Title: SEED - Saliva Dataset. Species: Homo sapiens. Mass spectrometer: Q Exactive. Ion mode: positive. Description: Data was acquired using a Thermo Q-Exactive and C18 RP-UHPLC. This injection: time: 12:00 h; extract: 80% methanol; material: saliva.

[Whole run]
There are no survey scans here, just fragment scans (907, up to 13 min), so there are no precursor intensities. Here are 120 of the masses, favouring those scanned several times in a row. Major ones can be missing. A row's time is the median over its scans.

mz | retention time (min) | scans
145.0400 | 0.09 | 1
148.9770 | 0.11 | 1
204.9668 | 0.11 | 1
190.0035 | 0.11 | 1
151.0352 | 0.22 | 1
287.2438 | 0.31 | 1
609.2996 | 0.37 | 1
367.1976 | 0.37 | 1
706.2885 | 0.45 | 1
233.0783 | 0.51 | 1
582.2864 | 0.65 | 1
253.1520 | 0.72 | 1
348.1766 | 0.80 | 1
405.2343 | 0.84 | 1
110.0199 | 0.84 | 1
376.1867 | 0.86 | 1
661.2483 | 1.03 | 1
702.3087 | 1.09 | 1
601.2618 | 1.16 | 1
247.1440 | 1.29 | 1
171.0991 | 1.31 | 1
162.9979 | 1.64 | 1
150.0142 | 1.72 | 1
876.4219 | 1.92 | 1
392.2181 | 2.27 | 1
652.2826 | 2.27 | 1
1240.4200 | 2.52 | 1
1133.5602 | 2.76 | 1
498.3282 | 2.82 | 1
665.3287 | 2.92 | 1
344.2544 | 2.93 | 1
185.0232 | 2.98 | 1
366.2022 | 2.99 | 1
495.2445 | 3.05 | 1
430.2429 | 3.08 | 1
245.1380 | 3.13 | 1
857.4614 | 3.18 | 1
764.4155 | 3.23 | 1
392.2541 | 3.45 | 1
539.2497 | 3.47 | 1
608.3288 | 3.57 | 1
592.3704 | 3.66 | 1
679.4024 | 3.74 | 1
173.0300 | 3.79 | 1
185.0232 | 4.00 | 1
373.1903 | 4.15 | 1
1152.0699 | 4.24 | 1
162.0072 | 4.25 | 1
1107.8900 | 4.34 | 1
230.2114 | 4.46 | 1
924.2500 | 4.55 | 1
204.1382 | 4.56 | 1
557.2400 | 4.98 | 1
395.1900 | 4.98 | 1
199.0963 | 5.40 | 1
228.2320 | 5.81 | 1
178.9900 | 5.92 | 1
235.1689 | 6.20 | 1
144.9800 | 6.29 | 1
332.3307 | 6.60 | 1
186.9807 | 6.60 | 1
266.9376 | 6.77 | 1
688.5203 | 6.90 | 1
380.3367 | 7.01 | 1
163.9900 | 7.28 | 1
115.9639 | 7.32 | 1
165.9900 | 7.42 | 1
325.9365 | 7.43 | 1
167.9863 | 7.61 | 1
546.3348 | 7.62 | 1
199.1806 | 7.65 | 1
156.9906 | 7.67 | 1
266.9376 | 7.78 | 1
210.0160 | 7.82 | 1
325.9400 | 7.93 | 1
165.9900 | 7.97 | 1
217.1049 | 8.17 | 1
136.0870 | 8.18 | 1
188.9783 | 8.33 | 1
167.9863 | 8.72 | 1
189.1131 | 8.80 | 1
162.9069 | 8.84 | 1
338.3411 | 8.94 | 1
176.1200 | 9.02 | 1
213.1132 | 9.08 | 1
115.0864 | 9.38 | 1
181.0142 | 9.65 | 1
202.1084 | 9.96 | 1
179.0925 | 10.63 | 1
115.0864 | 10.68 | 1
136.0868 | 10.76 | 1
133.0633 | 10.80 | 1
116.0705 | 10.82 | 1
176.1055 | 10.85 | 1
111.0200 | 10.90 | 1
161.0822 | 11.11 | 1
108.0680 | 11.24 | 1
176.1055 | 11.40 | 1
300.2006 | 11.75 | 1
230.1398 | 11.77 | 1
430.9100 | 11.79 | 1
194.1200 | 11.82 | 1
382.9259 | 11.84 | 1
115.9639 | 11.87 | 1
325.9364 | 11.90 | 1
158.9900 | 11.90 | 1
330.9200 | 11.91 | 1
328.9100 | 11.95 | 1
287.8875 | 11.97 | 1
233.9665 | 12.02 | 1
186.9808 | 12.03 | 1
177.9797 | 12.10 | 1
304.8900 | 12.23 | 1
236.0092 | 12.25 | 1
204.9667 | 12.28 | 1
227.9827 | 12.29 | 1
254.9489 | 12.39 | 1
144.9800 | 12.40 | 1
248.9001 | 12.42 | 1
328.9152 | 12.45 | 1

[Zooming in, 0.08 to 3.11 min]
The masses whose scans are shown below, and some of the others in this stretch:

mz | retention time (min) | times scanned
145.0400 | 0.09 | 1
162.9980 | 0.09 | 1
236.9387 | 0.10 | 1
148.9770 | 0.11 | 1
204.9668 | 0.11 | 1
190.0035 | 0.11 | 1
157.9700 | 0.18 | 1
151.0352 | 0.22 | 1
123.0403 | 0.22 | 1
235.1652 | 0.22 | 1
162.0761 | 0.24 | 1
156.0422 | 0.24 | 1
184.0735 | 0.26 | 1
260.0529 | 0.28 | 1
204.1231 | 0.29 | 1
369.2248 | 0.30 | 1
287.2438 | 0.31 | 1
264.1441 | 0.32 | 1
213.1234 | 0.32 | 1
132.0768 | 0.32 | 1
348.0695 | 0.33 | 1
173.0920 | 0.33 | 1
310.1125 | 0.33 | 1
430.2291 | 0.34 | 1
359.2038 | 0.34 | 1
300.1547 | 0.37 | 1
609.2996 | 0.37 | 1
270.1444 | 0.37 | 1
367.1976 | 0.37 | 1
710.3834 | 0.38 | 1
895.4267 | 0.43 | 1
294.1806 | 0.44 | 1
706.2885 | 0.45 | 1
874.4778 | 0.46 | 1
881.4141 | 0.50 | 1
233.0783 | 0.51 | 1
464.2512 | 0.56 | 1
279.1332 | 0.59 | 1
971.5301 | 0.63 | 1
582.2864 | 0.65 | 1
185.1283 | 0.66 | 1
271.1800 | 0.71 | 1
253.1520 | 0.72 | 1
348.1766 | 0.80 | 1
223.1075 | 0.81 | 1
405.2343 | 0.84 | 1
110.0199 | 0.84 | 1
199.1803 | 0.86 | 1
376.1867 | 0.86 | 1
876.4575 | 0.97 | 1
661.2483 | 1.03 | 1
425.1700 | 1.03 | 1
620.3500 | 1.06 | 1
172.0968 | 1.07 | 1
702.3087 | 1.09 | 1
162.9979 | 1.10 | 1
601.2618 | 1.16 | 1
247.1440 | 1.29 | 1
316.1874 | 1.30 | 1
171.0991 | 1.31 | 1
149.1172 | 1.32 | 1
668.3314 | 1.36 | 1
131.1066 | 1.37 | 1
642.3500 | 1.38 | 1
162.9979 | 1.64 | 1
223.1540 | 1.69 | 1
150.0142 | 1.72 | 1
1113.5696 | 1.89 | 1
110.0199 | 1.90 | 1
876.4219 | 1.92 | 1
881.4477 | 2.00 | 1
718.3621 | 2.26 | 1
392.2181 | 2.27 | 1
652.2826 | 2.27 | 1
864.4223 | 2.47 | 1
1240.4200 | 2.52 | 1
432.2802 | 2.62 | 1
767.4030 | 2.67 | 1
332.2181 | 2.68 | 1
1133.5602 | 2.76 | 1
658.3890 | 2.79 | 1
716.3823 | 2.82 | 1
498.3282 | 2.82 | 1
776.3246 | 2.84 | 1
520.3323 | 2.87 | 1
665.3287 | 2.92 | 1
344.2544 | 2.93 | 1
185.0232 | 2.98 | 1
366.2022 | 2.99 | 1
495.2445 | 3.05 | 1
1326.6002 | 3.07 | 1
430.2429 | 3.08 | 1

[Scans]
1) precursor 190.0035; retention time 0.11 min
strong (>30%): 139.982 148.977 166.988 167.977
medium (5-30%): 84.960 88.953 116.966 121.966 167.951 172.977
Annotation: Likely inorganic or metal-containing ion. Estimated probability 0.80.

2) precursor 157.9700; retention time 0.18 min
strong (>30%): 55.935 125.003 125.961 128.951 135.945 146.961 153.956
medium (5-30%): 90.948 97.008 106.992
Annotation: Likely inorganic or metal-containing ion. Estimated probability 0.80.

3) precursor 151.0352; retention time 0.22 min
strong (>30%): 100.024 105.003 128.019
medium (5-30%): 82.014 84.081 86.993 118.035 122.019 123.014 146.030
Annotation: Probably not a sample metabolite as such: magnesium adduct ion, MgC5H7N2O2+. Estimated probability 0.79.

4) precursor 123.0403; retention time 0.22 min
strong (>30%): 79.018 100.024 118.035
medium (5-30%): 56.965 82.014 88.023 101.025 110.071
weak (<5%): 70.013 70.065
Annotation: Probably not a sample metabolite as such: magnesium adduct ion, MgC4H7N2O+. A better scan would help confirm this. Estimated probability 0.85.

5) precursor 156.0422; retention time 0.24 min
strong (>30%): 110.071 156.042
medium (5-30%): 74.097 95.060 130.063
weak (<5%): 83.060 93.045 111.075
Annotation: Likely inorganic or metal-containing ion. A better scan would help confirm this. Estimated probability 0.76.

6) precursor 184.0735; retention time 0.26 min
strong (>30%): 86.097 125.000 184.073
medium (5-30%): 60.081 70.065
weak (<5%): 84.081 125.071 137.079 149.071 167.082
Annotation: [M]+ of C5H15NO4P. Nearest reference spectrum Phosphocholine, C[N+](C)(C)CCOP(=O)(O)O; the fit is partial, so an isomer is as likely. Compound class: Organic nitrogen compounds > Organonitrogen compounds.
Fragment ions:
  184.073: C5H15NO4P+ (precursor)
  125.000: C2H6O4P+ (loss of C3H9N)
  86.097: C5H12N+ (loss of H3PO4)
  60.081: C3H10N+

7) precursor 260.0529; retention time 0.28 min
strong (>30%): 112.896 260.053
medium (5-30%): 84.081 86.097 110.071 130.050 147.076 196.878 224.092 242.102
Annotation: Ion formula C6H15NO8P+; adduct and structure open. A better scan would help confirm this. Much of the strong signal is not assigned to this ion.

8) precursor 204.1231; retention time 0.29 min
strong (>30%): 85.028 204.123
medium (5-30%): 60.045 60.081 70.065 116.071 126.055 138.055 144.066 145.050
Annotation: [M]+ of C9H18NO4; a weak lead is Acetylcarnitine, CC(=O)OC(CC(=O)O)C[N+](C)(C)C or something close to it. Estimated probability 0.56.
Fragment ions:
  204.123: C9H18NO4+ (precursor)
  145.050: C6H9O4+ (loss of C3H9N)
  144.066: C6H10NO3+ (loss of C3H8O)
  138.055: C7H8NO2+
  126.055: C6H8NO2+
  116.071: C5H10NO2+ (loss of C4H8O2)
  85.028: C4H5O2+
  70.065: C4H8N+
  60.081: C3H10N+
  60.045: C2H6NO+

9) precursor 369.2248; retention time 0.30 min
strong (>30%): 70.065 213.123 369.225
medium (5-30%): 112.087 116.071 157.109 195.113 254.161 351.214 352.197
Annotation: [M+H]+ of C16H28N6O4; probably H-arg-pro-pro-oh sulfate salt, NC(N)=NCCCC(N)C(=O)N1CCCC1C(=O)N1CCCC1C(=O)O or a near isomer. Estimated probability 0.76.
Fragment ions:
  369.225: C16H29N6O4+ (precursor)
  352.197: C16H26N5O4+ (loss of NH3)
  351.214: C16H27N6O3+ (loss of H2O)
  254.161: C11H20N5O2+
  213.123: C10H17N2O3+
  195.113: C10H15N2O2+
  157.109: C6H13N4O+
  116.071: C5H10NO2+
  112.087: C5H10N3+
  70.065: C4H8N+

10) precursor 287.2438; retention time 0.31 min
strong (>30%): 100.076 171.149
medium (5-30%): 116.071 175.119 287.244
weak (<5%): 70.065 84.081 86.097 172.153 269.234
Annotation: [M+H]+ of C14H30N4O2, probably N1,N12-Diacetylspermine, CC(=O)NCCCNCCCCNCCCNC(C)=O. Estimated probability 0.73. Likely class: Carboximidic acids and derivatives.
Ranked candidates for C14H30N4O2 [M+H]+:
  N1,N12-Diacetylspermine, CC(=O)NCCCNCCCCNCCCNC(C)=O: 0.73
  other: 0.27
Fragment ions:
  287.244: C14H31N4O2+ (precursor)
  269.234: C14H29N4O+ (loss of H2O)
  175.119: C6H15N4O2+
  171.149: C9H19N2O+ (piece *CCCCNCCCNC(C)=O)
  116.071: C5H10NO2+
  100.076: C5H10NO+ (piece *CCCNC(C)=O)
  70.065: C4H8N+

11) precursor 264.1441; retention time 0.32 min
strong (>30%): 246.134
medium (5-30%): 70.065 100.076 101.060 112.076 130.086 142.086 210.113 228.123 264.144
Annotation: Best ion formula, uncertain: C11H22NO6+. Estimated probability 0.69.
Fragment ions:
  264.144: C11H22NO6+ (precursor)
  246.134: C11H20NO5+ (loss of H2O)
  228.123: C11H18NO4+ (loss of 2 H2O)
  210.113: C11H16NO3+ (loss of 3 H2O)
  142.086: C7H12NO2+
  130.086: C6H12NO2+
  112.076: C6H10NO+
  101.060: C5H9O2+
  100.076: C5H10NO+
  70.065: C4H8N+

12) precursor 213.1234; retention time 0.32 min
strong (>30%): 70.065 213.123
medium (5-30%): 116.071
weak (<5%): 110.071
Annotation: [M+H]+ of C10H16N2O3; probably Pro-Pro, O=C(O)C1CCCN1C(=O)C1CCCN1 or a near isomer. Estimated probability 0.74. Likely class: Carboxylic acids and derivatives.
Fragment ions:
  213.123: C10H17N2O3+ (precursor)
  116.071: C5H10NO2+ (loss of C5H7NO)
  70.065: C4H8N+

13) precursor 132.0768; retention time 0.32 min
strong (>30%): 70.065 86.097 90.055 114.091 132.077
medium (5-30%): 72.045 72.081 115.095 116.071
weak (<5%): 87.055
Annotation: [M+H]+ of C4H9N3O2, probably Creatine, CN(CC(=O)O)C(=N)N.

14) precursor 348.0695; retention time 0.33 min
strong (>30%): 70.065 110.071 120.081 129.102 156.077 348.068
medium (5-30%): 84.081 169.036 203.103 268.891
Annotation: [M+H]+ of C10H14N5O7P; best candidate, uncertain: adenosine 5'-monophosphate, Nc1ncnc2c1ncn2C1OC(COP(=O)(O)O)C(O)C1O. Estimated probability 0.68. Likely class: Purine nucleotides. A better scan would help confirm this.
Ranked candidates for C10H14N5O7P [M+H]+:
  adenosine 5'-monophosphate, Nc1ncnc2c1ncn2C1OC(COP(=O)(O)O)C(O)C1O: 0.68
  2'-Adenylic acid, Nc1ncnc2c1ncn2C1OC(CO)C(O)C1OP(=O)(O)O: 0.03
  other: 0.29
Fragment ions:
  348.068: C10H15N5O7P+ (precursor)
  203.103: C8H15N2O4+
  169.036: C5H5N4O3+
  156.077: C6H10N3O2+
  129.102: C6H13N2O+
  120.081: C8H10N+
  110.071: C5H8N3+
  84.081: C5H10N+
  70.065: C4H8N+

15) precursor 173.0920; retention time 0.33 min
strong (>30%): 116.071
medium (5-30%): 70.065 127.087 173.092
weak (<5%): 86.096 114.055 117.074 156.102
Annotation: [M+H]+ of C7H12N2O3; probably Glycyl-L-proline, NCC(=O)N1CCCC1C(=O)O or a near isomer. Estimated probability 0.90. Likely class: Carboxylic acids and derivatives.
Fragment ions:
  173.092: C7H13N2O3+ (precursor)
  127.087: C6H11N2O+ (loss of CH2O2)
  116.071: C5H10NO2+ (loss of C2H3NO)
  70.065: C4H8N+

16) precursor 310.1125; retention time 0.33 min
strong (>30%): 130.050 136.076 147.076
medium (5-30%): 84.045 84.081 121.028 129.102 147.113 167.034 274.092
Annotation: C11H20NO9+; most likely C11H19NO9 as [M+H]+. No structure assigned. Estimated probability 0.93.
Ranked candidates for C11H19NO9 [M+H]+:
  N-acetylneuraminate, CC(=O)NC1C(O)CC(O)(C(=O)O)OC1C(O)C(O)CO: 0.21
  Aceneuramic acid, CC(=O)NC(C(O)CC(=O)C(=O)O)C(O)C(O)C(O)CO: 0.15
  CC(=O)NC(C(O)C(O)CO)C1OC(O)(C(=O)O)CC1O: 0.07
  CC(=O)NC1C(O)CC(O)(C(=O)O)OC(C(O)CO)C1O: 0.06
  3-acetamido-4,6,7,8,9-pentahydroxy-2-oxononanoic acid, CC(=O)NC(C(=O)C(=O)O)C(O)CC(O)C(O)C(O)CO: 0.04
  other: 0.47
Fragment ions:
  274.092: C11H16NO7+ (loss of 2 H2O)
  167.034: C8H7O4+
  136.076: C8H10NO+
  130.050: C5H8NO3+
  121.028: C7H5O2+
  84.081: C5H10N+
  84.045: C4H6NO+

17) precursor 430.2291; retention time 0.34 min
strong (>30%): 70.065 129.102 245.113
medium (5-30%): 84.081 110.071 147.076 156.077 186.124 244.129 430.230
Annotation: C18H32N5O7+; most likely C18H31N5O7 as [M+H]+. No structure assigned. Estimated probability 0.99. Likely class: Polypeptides.
Ranked candidates for C18H31N5O7 [M+H]+:
  NCCCCC(NC(=O)CN)C(=O)N1CCCC1C(=O)NC(CCC(=O)O)C(=O)O (in silico): 0.19
  other: 0.81
Fragment ions:
  430.230: C18H32N5O7+ (precursor)
  245.113: C10H17N2O5+
  244.129: C10H18N3O4+
  186.124: C8H16N3O2+
  156.077: C6H10N3O2+
  147.076: C5H11N2O3+
  129.102: C6H13N2O+
  110.071: C5H8N3+
  84.081: C5H10N+
  70.065: C4H8N+

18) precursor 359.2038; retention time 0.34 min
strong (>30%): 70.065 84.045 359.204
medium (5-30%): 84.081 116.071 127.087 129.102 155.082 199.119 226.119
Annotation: C14H27N6O5+; most likely C14H26N6O5 as [M+H]+. No structure assigned. Estimated probability 0.99. Likely class: Polypeptides.
Ranked candidates for C14H26N6O5 [M+H]+:
  Arg-Ser-Pro, NC(N)=NCCCC(N)C(=O)NC(CO)C(=O)N1CCCC1C(=O)O: 0.43
  Pro-Arg-Ser, NC(N)=NCCCC(NC(=O)C1CCCN1)C(=O)NC(CO)C(=O)O: 0.03
  other: 0.54
Fragment ions:
  359.204: C14H27N6O5+ (precursor)
  226.119: C10H16N3O3+
  199.119: C8H15N4O2+
  155.082: C7H11N2O2+
  129.102: C6H13N2O+
  127.087: C6H11N2O+
  116.071: C5H10NO2+
  84.081: C5H10N+
  84.045: C4H6NO+
  70.065: C4H8N+

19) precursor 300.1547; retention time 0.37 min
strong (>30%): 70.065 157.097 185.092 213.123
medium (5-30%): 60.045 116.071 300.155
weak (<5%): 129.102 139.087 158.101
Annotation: [M+H]+ of C13H21N3O5; probably Ser-Pro-Pro, NC(CO)C(=O)N1CCCC1C(=O)N1CCCC1C(=O)O or a near isomer. Estimated probability 0.77. Likely class: Polypeptides.
Fragment ions:
  300.155: C13H22N3O5+ (precursor)
  213.123: C10H17N2O3+ (loss of C3H5NO2)
  185.092: C8H13N2O3+
  157.097: C7H13N2O2+
  116.071: C5H10NO2+
  70.065: C4H8N+
  60.045: C2H6NO+

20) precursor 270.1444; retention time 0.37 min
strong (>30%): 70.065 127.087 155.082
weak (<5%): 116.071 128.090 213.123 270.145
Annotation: [M+H]+ of C12H19N3O4; probably Gly-Pro-Pro, NCC(=O)N1CCCC1C(=O)N1CCCC1C(=O)O or a near isomer. Estimated probability 0.81. Likely class: Polypeptides.
Fragment ions:
  270.145: C12H20N3O4+ (precursor)
  213.123: C10H17N2O3+ (loss of C2H3NO)
  155.082: C7H11N2O2+
  127.087: C6H11N2O+
  116.071: C5H10NO2+
  70.065: C4H8N+

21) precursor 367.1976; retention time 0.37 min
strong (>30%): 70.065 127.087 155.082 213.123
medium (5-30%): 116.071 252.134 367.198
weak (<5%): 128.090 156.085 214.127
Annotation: [M+H]+ of C17H26N4O5; a weak lead is NCC(=O)N1CCCC1C(=O)N1CCCC1C(=O)N1CCCC1C(=O)O or something close to it. Estimated probability 0.65. Likely class: Polypeptides.
Fragment ions:
  367.198: C17H27N4O5+ (precursor)
  252.134: C12H18N3O3+
  213.123: C10H17N2O3+
  155.082: C7H11N2O2+
  127.087: C6H11N2O+
  116.071: C5H10NO2+
  70.065: C4H8N+

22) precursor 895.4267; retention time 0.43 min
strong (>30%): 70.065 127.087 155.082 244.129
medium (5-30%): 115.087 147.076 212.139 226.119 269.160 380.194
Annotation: Best ion formula, uncertain: C37H59N12O14+. Estimated probability 0.62.
Fragment ions:
  244.129: C10H18N3O4+
  226.119: C10H16N3O3+
  212.139: C10H18N3O2+
  155.082: C7H11N2O2+
  147.076: C5H11N2O3+
  127.087: C6H11N2O+
  115.087: C5H11N2O+
  70.065: C4H8N+

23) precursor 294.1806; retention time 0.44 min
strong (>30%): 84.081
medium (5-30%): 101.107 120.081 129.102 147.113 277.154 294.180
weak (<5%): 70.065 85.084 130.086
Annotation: [M+H]+ of C15H23N3O3; a weak lead is Lysylphenylalanine, NCCCCC(N)C(=O)NC(Cc1ccccc1)C(=O)O or something close to it. Estimated probability 0.59.
Fragment ions:
  294.180: C15H24N3O3+ (precursor)
  277.154: C15H21N2O3+ (loss of NH3)
  147.113: C6H15N2O2+
  129.102: C6H13N2O+
  120.081: C8H10N+
  101.107: C5H13N2+
  84.081: C5H10N+
  70.065: C4H8N+

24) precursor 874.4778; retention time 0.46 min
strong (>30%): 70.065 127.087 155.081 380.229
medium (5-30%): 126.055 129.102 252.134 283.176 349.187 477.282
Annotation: C40H64N11O11+; most likely C40H63N11O11 as [M+H]+. No structure assigned. Estimated probability 0.86. Likely class: Polypeptides.
Ranked candidates for C40H63N11O11 [M+H]+:
  NCCCCC(NC(=O)CNC(=O)C1CCCN1C(=O)C1CCCN1C(=O)C1CCCN1C(=O)C1CCCN1C(=O)CN)C(=O)N1CCCC1C(=O)NC(CCC(N)=O)C(=O)O (in silico): 0.14
  other: 0.86
Fragment ions:
  252.134: C12H18N3O3+
  155.081: C7H11N2O2+
  129.102: C6H13N2O+
  127.087: C6H11N2O+
  126.055: C6H8NO2+
  70.065: C4H8N+

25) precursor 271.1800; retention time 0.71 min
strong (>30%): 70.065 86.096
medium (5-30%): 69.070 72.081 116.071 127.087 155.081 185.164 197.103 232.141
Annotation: Tentative formulas, best first: C17H23N2O+, score 0.53. If right, neutral C17H22N2O, [M+H]+. Under C17H23N2O+: assigned ions: 127.087 C6H11N2O+, 86.096 C5H12N+, 72.081 C4H10N+, 70.065 C4H8N+, 69.070 C5H9+.

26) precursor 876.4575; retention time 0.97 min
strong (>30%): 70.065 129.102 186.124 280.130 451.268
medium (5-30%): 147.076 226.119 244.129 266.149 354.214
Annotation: Low-mass fragments fit 147.076 C5H11N2O3+, 129.102 C6H13N2O+, 70.065 C4H8N+. Commonly read as 70.065 (proline immonium), though other structures fit.

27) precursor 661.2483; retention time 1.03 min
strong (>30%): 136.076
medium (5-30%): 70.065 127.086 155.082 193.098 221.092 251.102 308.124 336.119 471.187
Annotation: Low-mass fragments fit 155.082 C7H11N2O2+, 136.076 C8H10NO+, 70.065 C4H8N+. Commonly read as 136.076 (tyrosine immonium), 70.065 (proline immonium), though other structures fit.

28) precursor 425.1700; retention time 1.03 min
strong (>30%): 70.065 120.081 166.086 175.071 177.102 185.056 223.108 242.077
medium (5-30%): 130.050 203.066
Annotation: Tentative formulas, best first: C23H25N2O6+, score 0.75. If right, neutral C23H24N2O6, [M+H]+. Under C23H25N2O6+: assigned ions: 223.108 C11H15N2O3+, 203.066 C7H11N2O5+, 185.056 C7H9N2O4+, 177.102 C10H13N2O+, 175.071 C6H11N2O4+, 166.086 C9H12NO2+, 130.050 C5H8NO3+, 120.081 C8H10N+, 70.065 C4H8N+.

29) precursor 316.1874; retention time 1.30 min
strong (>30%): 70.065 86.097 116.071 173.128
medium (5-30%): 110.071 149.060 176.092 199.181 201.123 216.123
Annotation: C14H26N3O5+; most likely C14H25N3O5 as [M+H]+. No structure assigned. Estimated probability 0.96.
Ranked candidates for C14H25N3O5 [M+H]+:
  Ser-Ile-Pro, CCC(C)C(NC(=O)C(N)CO)C(=O)N1CCCC1C(=O)O: 0.17
  Ser-Leu-Pro, CC(C)CC(NC(=O)C(N)CO)C(=O)N1CCCC1C(=O)O: 0.05
  Ile-Ser-Pro, CCC(C)C(N)C(=O)NC(CO)C(=O)N1CCCC1C(=O)O: 0.05
  other: 0.73
Fragment ions:
  216.123: C10H18NO4+
  201.123: C9H17N2O3+
  199.181: C11H23N2O+
  176.092: C7H14NO4+
  173.128: C8H17N2O2+
  149.060: C9H9O2+
  116.071: C5H10NO2+
  110.071: C5H8N3+
  86.097: C5H12N+
  70.065: C4H8N+

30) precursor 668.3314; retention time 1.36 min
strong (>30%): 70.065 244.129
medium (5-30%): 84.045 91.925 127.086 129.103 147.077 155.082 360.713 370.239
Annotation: Low-mass fragments fit 155.082 C7H11N2O2+, 147.077 C5H11N2O3+, 129.103 C6H13N2O+, 127.086 C6H11N2O+, 84.045 C4H6NO+, 70.065 C4H8N+. Commonly read as 70.065 (proline immonium), though other structures fit.

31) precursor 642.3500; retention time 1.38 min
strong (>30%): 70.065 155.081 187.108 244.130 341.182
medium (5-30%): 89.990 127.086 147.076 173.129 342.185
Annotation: Low-mass fragments fit 173.129 C8H17N2O2+, 155.081 C7H11N2O2+, 147.076 C5H11N2O3+, 127.086 C6H11N2O+, 70.065 C4H8N+. Commonly read as 70.065 (proline immonium), though other structures fit. Tentative formulas, best first: C33H48N5O8+, score 0.09.

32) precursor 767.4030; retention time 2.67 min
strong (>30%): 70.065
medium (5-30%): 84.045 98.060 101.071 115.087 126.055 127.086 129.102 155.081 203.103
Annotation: Low-mass fragments fit 155.081 C7H11N2O2+, 129.102 C6H13N2O+, 126.055 C6H8NO2+, 115.087 C5H11N2O+, 101.071 C4H9N2O+, 98.060 C5H8NO+, 84.045 C4H6NO+, 70.065 C4H8N+. Commonly read as 70.065 (proline immonium), though other structures fit.

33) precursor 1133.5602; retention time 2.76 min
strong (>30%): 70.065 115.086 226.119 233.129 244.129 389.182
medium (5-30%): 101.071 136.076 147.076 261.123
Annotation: Low-mass fragments fit 147.076 C5H11N2O3+, 136.076 C8H10NO+, 115.086 C5H11N2O+, 101.071 C4H9N2O+, 70.065 C4H8N+. Commonly read as 136.076 (tyrosine immonium), 70.065 (proline immonium), though other structures fit.

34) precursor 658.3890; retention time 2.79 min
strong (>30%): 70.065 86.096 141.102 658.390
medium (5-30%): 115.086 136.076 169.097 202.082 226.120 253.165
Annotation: Low-mass fragments fit 169.097 C8H13N2O2+, 141.102 C7H13N2O+, 136.076 C8H10NO+, 115.086 C5H11N2O+, 86.096 C5H12N+, 70.065 C4H8N+. Commonly read as 136.076 (tyrosine immonium), 86.096 (leucine or isoleucine immonium), 70.065 (proline immonium), though other structures fit.

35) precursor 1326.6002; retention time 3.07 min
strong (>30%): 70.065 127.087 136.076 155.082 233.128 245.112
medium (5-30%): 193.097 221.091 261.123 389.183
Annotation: Low-mass fragments fit 155.082 C7H11N2O2+, 136.076 C8H10NO+, 127.087 C6H11N2O+, 70.065 C4H8N+. Commonly read as 136.076 (tyrosine immonium), 70.065 (proline immonium), though other structures fit.

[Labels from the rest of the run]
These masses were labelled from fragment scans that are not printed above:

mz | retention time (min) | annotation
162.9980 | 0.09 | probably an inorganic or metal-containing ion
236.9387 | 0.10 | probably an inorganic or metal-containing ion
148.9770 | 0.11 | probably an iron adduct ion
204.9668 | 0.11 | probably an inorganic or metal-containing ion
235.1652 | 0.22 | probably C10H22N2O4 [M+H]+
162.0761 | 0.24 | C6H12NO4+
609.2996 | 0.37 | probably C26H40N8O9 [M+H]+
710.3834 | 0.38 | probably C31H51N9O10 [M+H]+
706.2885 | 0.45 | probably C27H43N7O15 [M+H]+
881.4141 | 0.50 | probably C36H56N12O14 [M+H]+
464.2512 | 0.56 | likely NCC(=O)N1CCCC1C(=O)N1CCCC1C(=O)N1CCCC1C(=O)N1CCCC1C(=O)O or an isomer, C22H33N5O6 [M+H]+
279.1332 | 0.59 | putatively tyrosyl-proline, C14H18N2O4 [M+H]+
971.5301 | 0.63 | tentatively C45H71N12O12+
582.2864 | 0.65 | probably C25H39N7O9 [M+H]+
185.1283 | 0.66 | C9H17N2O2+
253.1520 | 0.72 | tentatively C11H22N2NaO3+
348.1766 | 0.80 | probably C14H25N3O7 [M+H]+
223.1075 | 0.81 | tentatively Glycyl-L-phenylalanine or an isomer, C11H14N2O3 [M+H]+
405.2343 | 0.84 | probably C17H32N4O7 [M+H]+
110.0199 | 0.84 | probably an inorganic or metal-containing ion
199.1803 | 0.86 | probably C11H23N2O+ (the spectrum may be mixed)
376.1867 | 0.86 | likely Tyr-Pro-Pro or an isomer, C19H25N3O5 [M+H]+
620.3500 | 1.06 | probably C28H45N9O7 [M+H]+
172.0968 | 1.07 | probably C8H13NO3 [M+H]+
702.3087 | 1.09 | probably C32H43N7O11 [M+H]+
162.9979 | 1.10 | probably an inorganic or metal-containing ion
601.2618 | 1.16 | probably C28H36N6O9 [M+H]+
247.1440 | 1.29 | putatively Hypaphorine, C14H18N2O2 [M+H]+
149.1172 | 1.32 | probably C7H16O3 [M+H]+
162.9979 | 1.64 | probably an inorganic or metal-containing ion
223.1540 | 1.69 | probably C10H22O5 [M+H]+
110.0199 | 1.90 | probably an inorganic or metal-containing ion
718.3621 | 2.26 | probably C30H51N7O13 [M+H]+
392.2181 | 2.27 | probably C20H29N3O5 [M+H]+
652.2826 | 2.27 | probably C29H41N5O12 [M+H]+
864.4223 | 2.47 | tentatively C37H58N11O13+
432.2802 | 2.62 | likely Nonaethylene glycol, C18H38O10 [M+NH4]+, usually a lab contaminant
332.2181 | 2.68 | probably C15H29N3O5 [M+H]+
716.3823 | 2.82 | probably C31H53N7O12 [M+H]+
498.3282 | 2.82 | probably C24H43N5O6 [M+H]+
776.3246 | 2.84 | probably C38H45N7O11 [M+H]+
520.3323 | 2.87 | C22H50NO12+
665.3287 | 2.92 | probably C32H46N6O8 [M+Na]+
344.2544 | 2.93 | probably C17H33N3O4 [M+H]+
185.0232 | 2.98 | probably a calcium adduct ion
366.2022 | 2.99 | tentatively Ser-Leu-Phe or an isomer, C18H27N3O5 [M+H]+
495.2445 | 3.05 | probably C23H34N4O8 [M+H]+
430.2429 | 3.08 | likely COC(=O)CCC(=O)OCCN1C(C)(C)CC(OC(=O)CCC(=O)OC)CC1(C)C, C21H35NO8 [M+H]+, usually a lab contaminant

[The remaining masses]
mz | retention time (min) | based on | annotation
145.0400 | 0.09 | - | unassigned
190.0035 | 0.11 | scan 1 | probably an inorganic or metal-containing ion
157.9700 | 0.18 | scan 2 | probably an inorganic or metal-containing ion
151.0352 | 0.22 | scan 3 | probably a magnesium adduct ion
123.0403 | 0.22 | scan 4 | probably a magnesium adduct ion
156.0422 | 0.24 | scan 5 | probably an inorganic or metal-containing ion
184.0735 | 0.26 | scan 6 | tentatively Phosphocholine or an isomer, C5H15NO4P [M]+
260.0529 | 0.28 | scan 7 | probably C6H15NO8P+ (the spectrum may be mixed)
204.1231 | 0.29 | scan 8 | tentatively Acetylcarnitine or an isomer, C9H18NO4 [M]+
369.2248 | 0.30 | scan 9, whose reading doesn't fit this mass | unassigned
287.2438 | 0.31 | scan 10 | likely N1,N12-Diacetylspermine, C14H30N4O2 [M+H]+
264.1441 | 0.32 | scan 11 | tentatively C11H22NO6+
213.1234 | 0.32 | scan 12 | likely Pro-Pro or an isomer, C10H16N2O3 [M+H]+
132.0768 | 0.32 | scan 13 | likely Creatine, C4H9N3O2 [M+H]+
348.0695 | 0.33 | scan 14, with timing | tentatively adenosine 5'-monophosphate, C10H14N5O7P [M+H]+, though it may just be [M+K]+ of the molecule that gives 310.1125 (C11H19NO9)
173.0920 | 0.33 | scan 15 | likely Glycyl-L-proline or an isomer, C7H12N2O3 [M+H]+
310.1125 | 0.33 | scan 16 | probably C11H19NO9 [M+H]+
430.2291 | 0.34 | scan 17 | probably C18H31N5O7 [M+H]+
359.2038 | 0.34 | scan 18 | probably C14H26N6O5 [M+H]+
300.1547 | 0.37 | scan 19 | likely Ser-Pro-Pro or an isomer, C13H21N3O5 [M+H]+
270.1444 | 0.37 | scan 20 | likely Gly-Pro-Pro or an isomer, C12H19N3O4 [M+H]+
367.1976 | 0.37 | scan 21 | tentatively NCC(=O)N1CCCC1C(=O)N1CCCC1C(=O)N1CCCC1C(=O)O or an isomer, C17H26N4O5 [M+H]+
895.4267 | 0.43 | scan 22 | tentatively C37H59N12O14+
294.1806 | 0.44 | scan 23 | tentatively Lysylphenylalanine or an isomer, C15H23N3O3 [M+H]+
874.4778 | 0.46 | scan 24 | probably C40H63N11O11 [M+H]+
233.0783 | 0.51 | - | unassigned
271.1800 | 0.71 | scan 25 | unassigned
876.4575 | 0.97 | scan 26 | unassigned
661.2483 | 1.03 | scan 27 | unassigned
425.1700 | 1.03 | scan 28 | unassigned
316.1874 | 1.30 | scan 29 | probably C14H25N3O5 [M+H]+
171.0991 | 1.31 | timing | probably [M+Na]+ of the molecule that gives 149.1172 (C7H16O3)
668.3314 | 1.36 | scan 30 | unassigned
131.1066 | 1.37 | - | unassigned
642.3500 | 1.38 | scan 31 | unassigned
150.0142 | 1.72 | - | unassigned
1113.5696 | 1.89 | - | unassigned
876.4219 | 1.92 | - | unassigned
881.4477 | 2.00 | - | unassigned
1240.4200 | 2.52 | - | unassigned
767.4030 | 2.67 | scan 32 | unassigned
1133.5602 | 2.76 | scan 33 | unassigned
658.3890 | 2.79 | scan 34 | unassigned
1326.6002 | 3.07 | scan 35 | unassigned

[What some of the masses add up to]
- At 1.32 min, 2 masses probably come from one molecule, C7H16O3: 149.1172 [M+H]+ and 171.0991 [M+Na]+.